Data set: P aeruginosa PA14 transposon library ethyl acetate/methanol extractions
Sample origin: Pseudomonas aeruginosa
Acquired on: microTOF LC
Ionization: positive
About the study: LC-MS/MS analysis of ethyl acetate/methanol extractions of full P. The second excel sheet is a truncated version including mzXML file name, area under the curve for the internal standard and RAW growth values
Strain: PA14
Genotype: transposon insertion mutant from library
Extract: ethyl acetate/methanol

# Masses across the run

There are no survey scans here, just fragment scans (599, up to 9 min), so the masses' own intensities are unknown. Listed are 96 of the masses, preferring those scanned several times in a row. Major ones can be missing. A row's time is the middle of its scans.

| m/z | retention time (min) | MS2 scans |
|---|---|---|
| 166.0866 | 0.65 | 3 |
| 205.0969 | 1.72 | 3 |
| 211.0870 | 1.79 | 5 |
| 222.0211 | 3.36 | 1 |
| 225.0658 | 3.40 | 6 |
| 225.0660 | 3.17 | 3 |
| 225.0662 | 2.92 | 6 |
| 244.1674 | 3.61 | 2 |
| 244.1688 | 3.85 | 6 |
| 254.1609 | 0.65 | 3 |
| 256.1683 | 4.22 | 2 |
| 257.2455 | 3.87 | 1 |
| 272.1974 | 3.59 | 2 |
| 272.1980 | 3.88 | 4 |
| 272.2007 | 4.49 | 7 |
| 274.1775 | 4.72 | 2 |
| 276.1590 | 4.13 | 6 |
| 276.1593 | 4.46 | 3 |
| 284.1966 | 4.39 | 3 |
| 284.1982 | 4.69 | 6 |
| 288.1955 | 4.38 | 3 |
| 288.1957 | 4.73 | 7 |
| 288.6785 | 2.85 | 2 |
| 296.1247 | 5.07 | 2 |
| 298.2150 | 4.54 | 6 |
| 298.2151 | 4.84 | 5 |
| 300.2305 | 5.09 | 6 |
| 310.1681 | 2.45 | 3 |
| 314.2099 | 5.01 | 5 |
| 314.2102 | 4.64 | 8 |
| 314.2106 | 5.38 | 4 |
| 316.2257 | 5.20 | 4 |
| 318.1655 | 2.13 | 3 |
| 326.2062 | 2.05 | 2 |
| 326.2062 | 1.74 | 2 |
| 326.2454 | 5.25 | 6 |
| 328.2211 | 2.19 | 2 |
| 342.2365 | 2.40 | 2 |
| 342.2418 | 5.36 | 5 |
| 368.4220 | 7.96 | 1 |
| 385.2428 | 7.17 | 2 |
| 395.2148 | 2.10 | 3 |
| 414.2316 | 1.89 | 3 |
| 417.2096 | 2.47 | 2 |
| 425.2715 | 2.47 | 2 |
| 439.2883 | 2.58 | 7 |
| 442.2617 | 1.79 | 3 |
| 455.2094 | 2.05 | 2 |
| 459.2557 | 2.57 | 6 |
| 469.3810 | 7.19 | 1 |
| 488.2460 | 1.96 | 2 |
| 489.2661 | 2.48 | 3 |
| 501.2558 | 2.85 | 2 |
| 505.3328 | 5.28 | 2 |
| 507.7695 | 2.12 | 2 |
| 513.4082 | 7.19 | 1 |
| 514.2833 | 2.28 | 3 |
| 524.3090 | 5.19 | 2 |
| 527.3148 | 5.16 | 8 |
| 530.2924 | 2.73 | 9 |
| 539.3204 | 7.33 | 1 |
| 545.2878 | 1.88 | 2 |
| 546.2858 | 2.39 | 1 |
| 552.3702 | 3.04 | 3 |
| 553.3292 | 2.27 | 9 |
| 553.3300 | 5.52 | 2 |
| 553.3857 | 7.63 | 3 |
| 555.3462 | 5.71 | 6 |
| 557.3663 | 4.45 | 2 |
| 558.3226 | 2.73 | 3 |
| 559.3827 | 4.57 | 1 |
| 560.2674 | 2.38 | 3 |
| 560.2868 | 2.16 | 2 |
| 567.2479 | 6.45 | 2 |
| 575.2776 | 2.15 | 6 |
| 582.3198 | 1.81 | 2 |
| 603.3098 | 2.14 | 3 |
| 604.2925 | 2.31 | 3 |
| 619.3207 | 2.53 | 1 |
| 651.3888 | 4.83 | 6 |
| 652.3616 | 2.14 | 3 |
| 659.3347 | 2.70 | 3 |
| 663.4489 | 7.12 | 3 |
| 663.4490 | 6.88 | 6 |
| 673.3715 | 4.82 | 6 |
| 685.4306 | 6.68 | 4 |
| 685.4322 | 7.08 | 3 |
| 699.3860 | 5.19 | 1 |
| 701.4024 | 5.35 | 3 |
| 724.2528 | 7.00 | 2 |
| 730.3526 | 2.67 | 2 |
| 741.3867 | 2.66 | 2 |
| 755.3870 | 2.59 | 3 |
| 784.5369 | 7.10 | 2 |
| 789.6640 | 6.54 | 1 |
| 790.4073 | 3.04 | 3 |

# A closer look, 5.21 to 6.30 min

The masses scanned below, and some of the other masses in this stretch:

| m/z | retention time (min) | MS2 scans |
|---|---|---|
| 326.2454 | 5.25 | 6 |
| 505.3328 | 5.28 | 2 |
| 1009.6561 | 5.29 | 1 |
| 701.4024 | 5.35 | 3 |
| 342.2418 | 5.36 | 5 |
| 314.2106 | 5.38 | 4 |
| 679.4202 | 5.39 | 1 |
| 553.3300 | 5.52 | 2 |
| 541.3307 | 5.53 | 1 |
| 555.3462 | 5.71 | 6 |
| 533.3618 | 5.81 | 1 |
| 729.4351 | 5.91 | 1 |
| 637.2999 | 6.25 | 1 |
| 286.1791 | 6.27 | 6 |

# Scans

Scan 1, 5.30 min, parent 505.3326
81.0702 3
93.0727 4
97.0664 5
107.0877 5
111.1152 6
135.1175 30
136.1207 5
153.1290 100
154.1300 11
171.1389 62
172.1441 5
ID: [M+H]+ of C26H48O9; probably Rha-C10-C10, CCCCCCCC(CC(=O)O)OC(=O)CC(CCCCCCC)OC1OC(C)C(O)C(O)C1O or a near isomer. Confidence 0.78.
Fragment ions: 97.0664 = C6H9O+; 111.1152 = C8H15+; 135.1175 = C10H15+; 153.1290 = C10H17O+; 171.1389 = C10H19O2+

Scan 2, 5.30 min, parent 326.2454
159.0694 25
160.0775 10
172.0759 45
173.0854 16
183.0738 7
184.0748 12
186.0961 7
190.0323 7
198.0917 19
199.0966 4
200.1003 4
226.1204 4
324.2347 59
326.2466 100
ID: Likely formula C22H31NO ([M+H]+, ion C22H32NO+). Confidence 0.97. Class: Quinolines and derivatives.
Fragment ions: 160.0775 = C10H10NO+; 172.0759 = C11H10NO+; 184.0748 = C12H10NO+; 198.0917 = C13H12NO+; 226.1204 = C15H16NO+; 326.2466 = precursor

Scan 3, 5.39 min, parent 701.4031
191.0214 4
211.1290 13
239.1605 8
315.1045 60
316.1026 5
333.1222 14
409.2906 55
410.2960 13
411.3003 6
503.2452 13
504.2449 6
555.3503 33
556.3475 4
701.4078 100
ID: [M+Na]+ of C34H62O13; a weak lead is CCCCCCCCCC(CC(=O)O)OC(=O)CC(CCCCCCC)OC1OC(C)C(O)C(O)C1OC1OC(C)C(O)C(O)C1O or something close to it. Confidence 0.52. Class: Fatty Acyls.
Possible structures for C34H62O13 [M+Na]+ (probability): 0.38 CCCCCCCCCC(CC(=O)O)OC(=O)CC(CCCCCCC)OC1OC(C)C(O)C(O)C1OC1OC(C)C(O)C(O)C1O; 0.62 other
Fragment ions: 211.1290 = C10H20NaO3+; 239.1605 = C12H24NaO3+; 555.3503 = C28H52NaO9+; 701.4078 = precursor

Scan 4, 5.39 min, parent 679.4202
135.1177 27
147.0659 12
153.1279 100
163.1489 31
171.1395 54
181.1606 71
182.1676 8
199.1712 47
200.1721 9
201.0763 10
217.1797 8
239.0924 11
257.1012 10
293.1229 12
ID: Appears at about the same time as scan 3, and together they fit one molecule, C34H62O13, as [M+Na]+ there and [M+H]+ here. Going by this scan only: [M+H]+ of C34H62O13; a weak lead is CCCCCCCCCC(CC(=O)OC(CCCCCCC)CC(=O)O)OC1OC(C)C(O)C(O)C1OC1OC(C)C(O)C(O)C1O or something close to it. Confidence 0.52. Class: Fatty Acyls.
Possible structures for C34H62O13 [M+H]+ (probability): 0.18 CCCCCCCCCC(CC(=O)OC(CCCCCCC)CC(=O)O)OC1OC(C)C(O)C(O)C1OC1OC(C)C(O)C(O)C1O; 0.14 CCCCCCCCCC(CC(=O)O)OC(=O)CC(CCCCCCC)OC1OC(C)C(O)C(O)C1OC1OC(C)C(O)C(O)C1O; 0.68 other
Fragment ions: 135.1177 = C10H15+; 147.0659 = C6H11O4+; 153.1279 = C10H17O+; 163.1489 = C12H19+; 171.1395 = C10H19O2+; 181.1606 = C12H21O+; 199.1712 = C12H23O2+; 201.0763 = C9H13O5+; 217.1797 = C12H25O3+; 239.0924 = C12H15O5+; 257.1012 = C12H17O6+; 293.1229 = C12H21O8+

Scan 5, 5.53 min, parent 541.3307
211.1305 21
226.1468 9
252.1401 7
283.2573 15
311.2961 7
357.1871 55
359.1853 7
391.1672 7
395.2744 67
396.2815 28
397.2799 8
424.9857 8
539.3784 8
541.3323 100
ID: Best ion formula, uncertain: C27H50NaO9+. This scan alone may not settle the call. Confidence 0.73.
Fragment ions: 311.2961 = C20H39O2+; 395.2744 = C21H40NaO5+; 541.3323 = precursor

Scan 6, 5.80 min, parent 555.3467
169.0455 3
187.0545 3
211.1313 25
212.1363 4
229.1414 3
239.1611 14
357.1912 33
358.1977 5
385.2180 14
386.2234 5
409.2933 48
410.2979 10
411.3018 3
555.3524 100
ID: [M+Na]+ of C28H52O9; a weak lead is CCCCCCCCCC(CC(=O)O)OC(=O)CC(CCCCCCC)OC1OC(C)C(O)C(O)C1O or something close to it. Confidence 0.52. Class: Fatty Acyls.
Possible structures for C28H52O9 [M+Na]+ (probability): 0.40 CCCCCCCCCC(CC(=O)O)OC(=O)CC(CCCCCCC)OC1OC(C)C(O)C(O)C1O; 0.15 CCCCCCCCCC(CC(=O)OC(CCCCCCC)CC(=O)O)OC1OC(C)C(O)C(O)C1O; 0.45 other
Fragment ions: 169.0455 = C6H10NaO4+; 239.1611 = C12H24NaO3+; 409.2933 = C22H42NaO5+; 555.3524 = precursor

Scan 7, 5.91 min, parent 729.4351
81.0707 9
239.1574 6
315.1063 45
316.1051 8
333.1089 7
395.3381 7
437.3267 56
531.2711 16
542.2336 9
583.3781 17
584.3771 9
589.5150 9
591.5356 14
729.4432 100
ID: Likely formula C36H66O13 ([M+Na]+, ion C36H66NaO13+). This scan alone may not settle the call. Confidence 0.76.
Possible structures for C36H66O13 [M+Na]+ (probability): 0.14 CCCCCCCCCCCC(CC(=O)OC(CCCCCCC)CC(=O)O)OC1OC(C)C(O)C(O)C1OC1OC(C)C(O)C(O)C1O (in silico); 0.86 other
Fragment ions: 81.0707 = C6H9+; 531.2711 = C24H44NaO11+; 583.3781 = C30H56NaO9+; 729.4432 = precursor

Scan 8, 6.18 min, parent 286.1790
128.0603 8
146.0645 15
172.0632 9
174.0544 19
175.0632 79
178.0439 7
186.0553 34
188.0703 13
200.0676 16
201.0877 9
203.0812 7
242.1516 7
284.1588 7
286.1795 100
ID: Best ion formula, uncertain: C18H24NO2+. Confidence 0.79.
Possible structures for C18H23NO2 [M+H]+ (probability): 0.14 1-hydroxy-2-(non-1-en-1-yl)quinolin-4-one, CCCCCCCC=Cc1cc(=O)c2ccccc2n1O; 0.03 3-(5-cyclopropylpentyl)-4-methoxy-1H-quinolin-2-one, COc1c(CCCCCC2CC2)c(=O)[nH]c2ccccc12; 0.83 other
Fragment ions: 174.0544 = C10H8NO2+; 186.0553 = C11H8NO2+; 188.0703 = C11H10NO2+ (C7H14 lost); 242.1516 = C16H20NO+ (C2H4O lost); 286.1795 = precursor

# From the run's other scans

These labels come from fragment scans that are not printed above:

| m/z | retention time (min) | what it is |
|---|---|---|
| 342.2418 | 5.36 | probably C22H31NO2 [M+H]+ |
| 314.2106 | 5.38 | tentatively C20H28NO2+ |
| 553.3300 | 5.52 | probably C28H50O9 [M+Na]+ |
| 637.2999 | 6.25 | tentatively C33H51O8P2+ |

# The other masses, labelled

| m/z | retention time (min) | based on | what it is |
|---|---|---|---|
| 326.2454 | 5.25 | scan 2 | probably C22H31NO [M+H]+ |
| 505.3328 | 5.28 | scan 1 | likely Rha-C10-C10 or an isomer, C26H48O9 [M+H]+ |
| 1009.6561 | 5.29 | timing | probably [2M+H]+ of the molecule that gives 505.3328 (likely Rha-C10-C10 or an isomer) |
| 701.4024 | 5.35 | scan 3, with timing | tentatively CCCCCCCCCC(CC(=O)O)OC(=O)CC(CCCCCCC)OC1OC(C)C(O)C(O)C1OC1OC(C)C(O)C(O)C1O or an isomer, C34H62O13 [M+Na]+, though it may just be [M+Na]+ of the molecule that gives 679.4202 (C34H62O13) |
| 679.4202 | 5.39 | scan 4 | tentatively CCCCCCCCCC(CC(=O)OC(CCCCCCC)CC(=O)O)OC1OC(C)C(O)C(O)C1OC1OC(C)C(O)C(O)C1O or an isomer, C34H62O13 [M+H]+ |
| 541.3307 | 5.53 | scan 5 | tentatively C27H50NaO9+ |
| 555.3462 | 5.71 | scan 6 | tentatively CCCCCCCCCC(CC(=O)O)OC(=O)CC(CCCCCCC)OC1OC(C)C(O)C(O)C1O or an isomer, C28H52O9 [M+Na]+ |
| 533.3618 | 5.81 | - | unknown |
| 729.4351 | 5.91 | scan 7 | probably C36H66O13 [M+Na]+ |
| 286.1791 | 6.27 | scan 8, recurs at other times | tentatively C18H24NO2+ (perhaps background, or a peak's tail) |

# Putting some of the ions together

- At 5.28 min, 2 masses probably come from one molecule, likely Rha-C10-C10 or an isomer (C26H48O9): 505.3328 [M+H]+ and 1009.6561 [2M+H]+.